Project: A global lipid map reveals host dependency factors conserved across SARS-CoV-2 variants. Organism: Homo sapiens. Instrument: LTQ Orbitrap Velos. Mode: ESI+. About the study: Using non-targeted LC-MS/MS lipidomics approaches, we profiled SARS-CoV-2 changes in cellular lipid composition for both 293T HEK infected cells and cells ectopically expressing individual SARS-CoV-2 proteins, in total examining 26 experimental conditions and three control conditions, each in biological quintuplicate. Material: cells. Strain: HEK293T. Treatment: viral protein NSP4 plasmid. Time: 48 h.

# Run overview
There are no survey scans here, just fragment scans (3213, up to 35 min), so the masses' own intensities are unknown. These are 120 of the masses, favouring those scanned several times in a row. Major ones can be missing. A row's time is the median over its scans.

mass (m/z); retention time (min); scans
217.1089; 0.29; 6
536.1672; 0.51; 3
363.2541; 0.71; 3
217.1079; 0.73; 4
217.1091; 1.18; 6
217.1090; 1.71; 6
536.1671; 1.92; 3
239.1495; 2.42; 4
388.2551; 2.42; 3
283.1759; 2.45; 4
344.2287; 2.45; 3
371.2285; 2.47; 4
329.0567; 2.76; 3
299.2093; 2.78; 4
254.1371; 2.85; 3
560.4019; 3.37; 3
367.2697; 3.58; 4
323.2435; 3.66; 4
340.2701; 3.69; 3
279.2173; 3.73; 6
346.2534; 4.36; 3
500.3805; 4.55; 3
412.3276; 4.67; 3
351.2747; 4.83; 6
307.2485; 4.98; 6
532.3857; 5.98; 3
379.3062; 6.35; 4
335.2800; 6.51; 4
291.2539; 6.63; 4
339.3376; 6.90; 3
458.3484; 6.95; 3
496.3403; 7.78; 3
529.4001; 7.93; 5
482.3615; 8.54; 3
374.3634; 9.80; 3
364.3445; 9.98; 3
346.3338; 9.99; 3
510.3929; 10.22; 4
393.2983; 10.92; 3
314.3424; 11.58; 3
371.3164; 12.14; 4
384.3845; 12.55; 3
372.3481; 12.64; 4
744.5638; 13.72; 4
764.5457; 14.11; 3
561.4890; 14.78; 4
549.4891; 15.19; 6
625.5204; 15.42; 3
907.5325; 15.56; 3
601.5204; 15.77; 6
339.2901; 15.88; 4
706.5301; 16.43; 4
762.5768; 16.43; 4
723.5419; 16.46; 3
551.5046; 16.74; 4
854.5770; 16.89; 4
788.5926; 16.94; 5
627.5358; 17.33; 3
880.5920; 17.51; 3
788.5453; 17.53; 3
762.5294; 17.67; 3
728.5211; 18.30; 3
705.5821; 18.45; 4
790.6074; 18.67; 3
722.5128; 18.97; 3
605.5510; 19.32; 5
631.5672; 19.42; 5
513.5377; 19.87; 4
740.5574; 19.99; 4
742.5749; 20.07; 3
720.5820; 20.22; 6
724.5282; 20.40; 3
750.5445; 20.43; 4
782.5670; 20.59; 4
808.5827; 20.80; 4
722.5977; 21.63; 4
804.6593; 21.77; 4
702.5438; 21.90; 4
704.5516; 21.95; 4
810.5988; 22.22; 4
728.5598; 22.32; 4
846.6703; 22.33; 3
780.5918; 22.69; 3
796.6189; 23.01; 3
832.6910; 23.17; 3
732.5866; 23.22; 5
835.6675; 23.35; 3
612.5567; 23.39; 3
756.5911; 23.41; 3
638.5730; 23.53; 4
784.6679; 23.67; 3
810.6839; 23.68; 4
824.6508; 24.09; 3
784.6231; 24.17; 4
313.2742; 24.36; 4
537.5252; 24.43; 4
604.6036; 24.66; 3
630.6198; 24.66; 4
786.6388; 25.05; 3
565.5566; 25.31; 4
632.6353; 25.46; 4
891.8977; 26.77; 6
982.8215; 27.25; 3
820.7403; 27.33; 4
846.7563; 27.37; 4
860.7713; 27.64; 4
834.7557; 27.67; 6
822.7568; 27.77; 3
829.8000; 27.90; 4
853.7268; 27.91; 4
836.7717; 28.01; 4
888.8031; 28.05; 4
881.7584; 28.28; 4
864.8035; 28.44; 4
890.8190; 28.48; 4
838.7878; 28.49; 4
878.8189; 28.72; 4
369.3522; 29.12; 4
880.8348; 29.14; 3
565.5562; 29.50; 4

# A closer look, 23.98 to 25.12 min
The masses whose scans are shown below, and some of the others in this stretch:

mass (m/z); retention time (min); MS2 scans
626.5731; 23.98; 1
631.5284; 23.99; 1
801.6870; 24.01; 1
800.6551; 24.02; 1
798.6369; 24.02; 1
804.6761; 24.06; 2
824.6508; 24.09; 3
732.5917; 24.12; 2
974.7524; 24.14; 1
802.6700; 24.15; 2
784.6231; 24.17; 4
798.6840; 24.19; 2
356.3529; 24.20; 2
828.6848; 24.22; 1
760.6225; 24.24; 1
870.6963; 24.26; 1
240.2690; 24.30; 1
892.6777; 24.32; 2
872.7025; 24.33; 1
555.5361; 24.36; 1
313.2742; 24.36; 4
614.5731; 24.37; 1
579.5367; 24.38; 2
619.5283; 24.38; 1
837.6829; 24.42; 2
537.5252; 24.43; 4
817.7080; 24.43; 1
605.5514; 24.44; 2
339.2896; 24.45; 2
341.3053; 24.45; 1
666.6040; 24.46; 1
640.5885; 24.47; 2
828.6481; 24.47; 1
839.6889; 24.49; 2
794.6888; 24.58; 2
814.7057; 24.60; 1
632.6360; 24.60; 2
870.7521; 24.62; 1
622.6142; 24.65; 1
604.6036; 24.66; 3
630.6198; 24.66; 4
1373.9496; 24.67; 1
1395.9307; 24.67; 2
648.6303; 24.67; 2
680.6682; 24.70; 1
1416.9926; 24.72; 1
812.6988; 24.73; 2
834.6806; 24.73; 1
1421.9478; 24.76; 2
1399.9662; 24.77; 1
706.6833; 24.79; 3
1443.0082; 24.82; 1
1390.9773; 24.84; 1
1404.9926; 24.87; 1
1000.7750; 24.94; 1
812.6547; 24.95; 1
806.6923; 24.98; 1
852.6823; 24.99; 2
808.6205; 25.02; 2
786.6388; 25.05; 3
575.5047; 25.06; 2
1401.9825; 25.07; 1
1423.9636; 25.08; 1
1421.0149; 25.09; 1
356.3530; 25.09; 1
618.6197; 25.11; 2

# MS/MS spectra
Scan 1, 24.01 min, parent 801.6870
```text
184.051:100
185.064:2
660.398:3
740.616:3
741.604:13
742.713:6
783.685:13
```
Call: Likely the lipid SM 41:1;O2 (C46H93N2O6P, [M+H]+). A better scan would help confirm this.

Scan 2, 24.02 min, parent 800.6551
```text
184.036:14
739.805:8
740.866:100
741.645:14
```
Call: Best ion formula, uncertain: C46H91NO7P+. A better scan would help confirm this. Much of the strong signal is not assigned to this ion.

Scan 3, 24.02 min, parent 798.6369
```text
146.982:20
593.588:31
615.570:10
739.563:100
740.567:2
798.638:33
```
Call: Likely the lipid PC O-36:0 (C44H90NO7P, [M+Na]+).
Annotated peaks: 146.982: C2H5NaO4P+; 593.588: C39H77O3+; 615.570: C39H76NaO3+; 739.563: C41H81NaO7P+; 798.638: C44H90NNaO7P+ precursor

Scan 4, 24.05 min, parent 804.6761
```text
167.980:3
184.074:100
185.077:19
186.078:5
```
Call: Likely the lipid PC O-38:1 (C46H92NO7P, [M+H]+). What was isolated is the M+2 isotope of that ion.

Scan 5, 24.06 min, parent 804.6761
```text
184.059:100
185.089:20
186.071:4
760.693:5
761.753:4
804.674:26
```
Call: Best ion formula, uncertain: C46H93NO7P+. What was isolated is the M+2 isotope of that ion.

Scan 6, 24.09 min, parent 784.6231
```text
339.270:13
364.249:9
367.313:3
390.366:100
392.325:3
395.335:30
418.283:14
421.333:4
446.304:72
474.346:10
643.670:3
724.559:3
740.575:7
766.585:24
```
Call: Best ion formula, uncertain: C45H87NO7P+. A better scan would help confirm this.

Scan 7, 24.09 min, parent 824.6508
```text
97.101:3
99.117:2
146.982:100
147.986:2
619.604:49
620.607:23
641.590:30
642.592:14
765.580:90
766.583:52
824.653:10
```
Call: Best ion formula, uncertain: C46H92NNaO7P+. Likely class: Glycerophospholipids.
Annotated peaks: 146.982: C2H5NaO4P+; 619.604: C41H79O3+; 641.590: C43H77O3+; 765.580: C43H83NaO7P+; 824.653: C46H92NNaO7P+ precursor

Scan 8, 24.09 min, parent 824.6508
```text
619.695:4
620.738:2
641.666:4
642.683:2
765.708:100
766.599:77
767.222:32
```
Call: Best ion formula, uncertain: C46H92NNaO7P+. This ion alone may not settle the call. Much of the strong signal is not assigned to this ion.

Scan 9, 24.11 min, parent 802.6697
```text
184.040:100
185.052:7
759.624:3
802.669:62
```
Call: Best ion formula, uncertain: C46H93NO7P+. A better scan would help confirm this.

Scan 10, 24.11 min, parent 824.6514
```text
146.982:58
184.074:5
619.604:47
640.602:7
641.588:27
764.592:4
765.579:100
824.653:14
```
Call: Best ion formula, uncertain: C46H92NNaO7P+. Likely class: Glycerophospholipids.
Annotated peaks: 146.982: C2H5NaO4P+; 765.579: C43H83NaO7P+; 824.653: C46H92NNaO7P+ precursor

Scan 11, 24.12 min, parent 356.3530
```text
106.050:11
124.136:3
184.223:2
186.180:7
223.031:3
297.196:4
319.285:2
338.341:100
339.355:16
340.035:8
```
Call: Best ion formula, uncertain: C22H46NO2+.

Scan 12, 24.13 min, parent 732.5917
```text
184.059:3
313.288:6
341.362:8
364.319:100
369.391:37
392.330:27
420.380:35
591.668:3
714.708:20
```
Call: Best ion formula, uncertain: C41H83NO7P+. A better scan would help confirm this.

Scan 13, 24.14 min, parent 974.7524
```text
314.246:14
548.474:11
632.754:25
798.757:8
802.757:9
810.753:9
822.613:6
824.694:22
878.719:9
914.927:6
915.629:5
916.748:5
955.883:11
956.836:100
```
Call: Best ion formula, uncertain: C54H104NO13+. A better scan would help confirm this.

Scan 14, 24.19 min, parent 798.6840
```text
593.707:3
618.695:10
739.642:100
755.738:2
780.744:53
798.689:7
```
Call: Best ion formula, uncertain: C47H92NO8+. A better scan would help confirm this.

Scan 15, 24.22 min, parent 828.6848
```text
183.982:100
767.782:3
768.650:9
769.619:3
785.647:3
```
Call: Best ion formula, uncertain: C48H95NO7P+. A better scan would help confirm this. Much of the strong signal is not assigned to this ion.

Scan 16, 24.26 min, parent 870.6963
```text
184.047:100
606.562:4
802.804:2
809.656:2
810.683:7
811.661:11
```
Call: Best ion formula, uncertain: C50H97NO8P+. A better scan would help confirm this.

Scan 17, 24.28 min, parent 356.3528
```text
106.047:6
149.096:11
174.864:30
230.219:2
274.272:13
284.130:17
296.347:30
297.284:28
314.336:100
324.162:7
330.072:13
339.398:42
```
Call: Best ion formula, uncertain: C22H46NO2+. Much of the strong signal is not assigned to this ion.

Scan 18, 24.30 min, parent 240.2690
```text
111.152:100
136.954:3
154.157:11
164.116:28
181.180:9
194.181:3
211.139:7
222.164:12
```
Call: Best ion formula, uncertain: C16H34N+. A better scan would help confirm this. Much of the strong signal is not assigned to this ion.

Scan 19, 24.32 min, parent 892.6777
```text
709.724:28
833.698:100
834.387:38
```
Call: The ion is C50H96NNaO8P+. A better scan would help confirm this. Much of the strong signal is not assigned to this ion.

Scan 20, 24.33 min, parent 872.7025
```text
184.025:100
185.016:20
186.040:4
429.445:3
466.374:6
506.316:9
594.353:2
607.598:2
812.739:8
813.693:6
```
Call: Tentatively the lipid PC 42:2 (C50H96NO8P, [M+H]+). What was isolated is the M+2 isotope of that ion.

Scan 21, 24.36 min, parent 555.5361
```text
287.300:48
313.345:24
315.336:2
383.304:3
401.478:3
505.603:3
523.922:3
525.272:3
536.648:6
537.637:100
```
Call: Best ion formula, uncertain: C35H71O4+. This ion alone may not settle the call. Much of the strong signal is not assigned to this ion.

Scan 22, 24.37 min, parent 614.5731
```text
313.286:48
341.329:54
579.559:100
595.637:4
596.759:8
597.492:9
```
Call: Best ion formula, uncertain: C37H76NO5+. A better scan would help confirm this.

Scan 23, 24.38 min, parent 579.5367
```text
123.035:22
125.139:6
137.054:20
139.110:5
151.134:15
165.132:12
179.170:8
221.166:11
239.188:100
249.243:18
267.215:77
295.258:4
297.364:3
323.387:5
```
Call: The ion is C37H71O4+. A better scan would help confirm this.

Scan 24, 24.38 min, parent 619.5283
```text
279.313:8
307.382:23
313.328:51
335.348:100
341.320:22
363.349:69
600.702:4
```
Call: Best ion formula, uncertain: C37H72NaO5+. This ion alone may not settle the call.

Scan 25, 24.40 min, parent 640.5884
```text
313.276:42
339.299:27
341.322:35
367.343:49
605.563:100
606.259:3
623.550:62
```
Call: The ion is C39H78NO5+.

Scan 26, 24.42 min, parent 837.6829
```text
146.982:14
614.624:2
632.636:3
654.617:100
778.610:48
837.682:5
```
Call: Likely the lipid SM 42:1;O2 (C47H95N2O6P, [M+Na]+).
Annotated peaks: 146.982: C2H5NaO4P+; 654.617: C42H81NNaO2+; 778.610: C44H86NNaO6P+; 837.682: C47H95N2NaO6P+ precursor

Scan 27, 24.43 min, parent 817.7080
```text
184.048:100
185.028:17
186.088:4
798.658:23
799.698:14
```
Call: Best ion formula, uncertain: C47H96N2O6P+. What was isolated is the M+2 isotope of that ion.

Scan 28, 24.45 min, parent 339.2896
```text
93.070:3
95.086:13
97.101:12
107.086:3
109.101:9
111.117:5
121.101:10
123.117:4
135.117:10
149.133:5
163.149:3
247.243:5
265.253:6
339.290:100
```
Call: Ion C21H39O3+, likely [M+H-H2O]+ of C21H40O4; structure open.
Annotated peaks: 93.070: C7H9+; 95.086: C7H11+; 97.101: C7H13+; 107.086: C8H11+; 109.101: C8H13+; 111.117: C8H15+; 121.101: C9H13+; 123.117: C9H15+; 135.117: C10H15+; 149.133: C11H17+; 163.149: C12H19+; 247.243: C18H31+; 265.253: C18H33O+; 339.290: C21H39O3+ precursor

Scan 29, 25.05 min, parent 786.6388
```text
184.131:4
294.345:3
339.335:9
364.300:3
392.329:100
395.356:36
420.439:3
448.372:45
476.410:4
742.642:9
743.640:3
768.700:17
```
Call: Likely the lipid PE O-40:2 (C45H88NO7P, [M+H]+). A better scan would help confirm this.
Annotated peaks: 392.329: C21H47NO3P+; 395.356: C28H45N+•

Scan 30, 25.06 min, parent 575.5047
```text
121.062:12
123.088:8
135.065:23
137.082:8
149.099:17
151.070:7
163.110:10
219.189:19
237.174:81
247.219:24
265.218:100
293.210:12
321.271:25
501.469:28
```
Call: Best ion formula, uncertain: C37H67O4+. Much of the strong signal is not assigned to this ion.

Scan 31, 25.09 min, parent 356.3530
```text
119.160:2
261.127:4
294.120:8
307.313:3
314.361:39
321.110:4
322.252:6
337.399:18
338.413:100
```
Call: The ion is C22H46NO2+. Much of the strong signal is not assigned to this ion.

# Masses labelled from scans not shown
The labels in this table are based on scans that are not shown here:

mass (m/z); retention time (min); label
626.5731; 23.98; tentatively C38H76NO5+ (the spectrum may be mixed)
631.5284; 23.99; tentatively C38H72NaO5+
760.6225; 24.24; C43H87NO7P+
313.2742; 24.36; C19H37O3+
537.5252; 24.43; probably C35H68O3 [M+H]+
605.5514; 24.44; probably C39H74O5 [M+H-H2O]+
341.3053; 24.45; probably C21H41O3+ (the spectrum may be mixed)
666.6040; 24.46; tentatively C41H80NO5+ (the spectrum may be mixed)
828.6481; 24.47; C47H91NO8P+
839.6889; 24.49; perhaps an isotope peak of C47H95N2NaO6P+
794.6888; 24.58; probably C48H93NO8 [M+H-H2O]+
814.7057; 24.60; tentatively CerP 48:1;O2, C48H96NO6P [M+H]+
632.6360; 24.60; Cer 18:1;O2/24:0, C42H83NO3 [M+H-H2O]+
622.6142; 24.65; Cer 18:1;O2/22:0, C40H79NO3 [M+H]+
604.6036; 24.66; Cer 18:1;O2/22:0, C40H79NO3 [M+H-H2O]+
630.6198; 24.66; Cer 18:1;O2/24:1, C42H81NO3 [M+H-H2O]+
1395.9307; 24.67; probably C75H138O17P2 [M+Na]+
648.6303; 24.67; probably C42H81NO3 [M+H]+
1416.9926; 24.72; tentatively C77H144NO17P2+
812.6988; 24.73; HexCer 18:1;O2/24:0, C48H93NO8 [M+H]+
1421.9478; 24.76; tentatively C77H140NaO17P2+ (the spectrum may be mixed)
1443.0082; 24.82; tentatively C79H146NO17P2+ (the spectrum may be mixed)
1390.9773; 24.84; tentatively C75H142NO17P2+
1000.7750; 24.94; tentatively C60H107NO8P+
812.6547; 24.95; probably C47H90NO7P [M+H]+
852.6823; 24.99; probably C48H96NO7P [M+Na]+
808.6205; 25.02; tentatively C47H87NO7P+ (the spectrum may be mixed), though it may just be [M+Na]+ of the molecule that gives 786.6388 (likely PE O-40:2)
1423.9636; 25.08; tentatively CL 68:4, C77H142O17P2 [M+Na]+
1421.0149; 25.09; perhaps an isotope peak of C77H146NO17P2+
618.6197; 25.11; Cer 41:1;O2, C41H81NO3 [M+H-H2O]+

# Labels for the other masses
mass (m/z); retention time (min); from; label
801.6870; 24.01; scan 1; likely SM 41:1;O2, C46H93N2O6P [M+H]+
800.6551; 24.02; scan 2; tentatively C46H91NO7P+ (the spectrum may be mixed)
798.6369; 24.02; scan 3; likely PC O-36:0, C44H90NO7P [M+Na]+
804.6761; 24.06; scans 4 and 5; perhaps an isotope peak of C46H93NO7P+
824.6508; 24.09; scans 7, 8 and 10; tentatively C46H92NNaO7P+
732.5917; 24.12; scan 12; tentatively C41H83NO7P+
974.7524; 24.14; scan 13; tentatively C54H104NO13+
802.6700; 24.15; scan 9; tentatively C46H93NO7P+
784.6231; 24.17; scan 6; tentatively C45H87NO7P+
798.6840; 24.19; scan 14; tentatively C47H92NO8+
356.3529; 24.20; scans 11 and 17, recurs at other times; tentatively C22H46NO2+ (perhaps background, or a peak's tail)
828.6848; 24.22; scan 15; tentatively C48H95NO7P+ (the spectrum may be mixed)
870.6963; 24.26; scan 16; tentatively C50H97NO8P+
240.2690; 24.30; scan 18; tentatively C16H34N+ (the spectrum may be mixed)
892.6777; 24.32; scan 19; probably C50H96NNaO8P+ (the spectrum may be mixed)
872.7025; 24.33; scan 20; perhaps an isotope peak of C50H97NO8P+
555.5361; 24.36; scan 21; tentatively C35H71O4+ (the spectrum may be mixed)
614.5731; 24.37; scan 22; tentatively C37H76NO5+
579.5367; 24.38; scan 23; probably C37H71O4+
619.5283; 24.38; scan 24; tentatively C37H72NaO5+
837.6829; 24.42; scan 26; likely SM 42:1;O2, C47H95N2O6P [M+Na]+
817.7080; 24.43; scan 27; perhaps an isotope peak of C47H96N2O6P+
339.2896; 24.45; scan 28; probably C21H40O4 [M+H-H2O]+
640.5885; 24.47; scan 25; probably C39H78NO5+
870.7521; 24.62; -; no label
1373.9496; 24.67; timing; probably [M+H]+ of the molecule that gives 1395.9307 (C75H138O17P2)
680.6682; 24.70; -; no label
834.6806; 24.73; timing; probably [M+Na]+ of the molecule that gives 812.6988 (HexCer 18:1;O2/24:0)
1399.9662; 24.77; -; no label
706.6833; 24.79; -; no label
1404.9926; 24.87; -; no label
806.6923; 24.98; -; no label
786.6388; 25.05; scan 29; likely PE O-40:2, C45H88NO7P [M+H]+
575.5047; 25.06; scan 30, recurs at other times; tentatively C37H67O4+ (the spectrum may be mixed) (perhaps background, or a peak's tail)
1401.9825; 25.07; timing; probably [M+H]+ of the molecule that gives 1423.9636 (tentatively CL 68:4)
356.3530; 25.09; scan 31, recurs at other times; probably C22H46NO2+ (the spectrum may be mixed) (perhaps background, or a peak's tail)

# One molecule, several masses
- At 24.67 min, 2 masses probably come from one molecule, C75H138O17P2: 1395.9307 [M+Na]+ and 1373.9496 [M+H]+.
- At 24.73 min, 2 masses probably come from one molecule, HexCer 18:1;O2/24:0 (C48H93NO8): 812.6988 [M+H]+ and 834.6806 [M+Na]+.
- At 25.08 min, 2 masses probably come from one molecule, tentatively CL 68:4 (C77H142O17P2): 1423.9636 [M+Na]+ and 1401.9825 [M+H]+.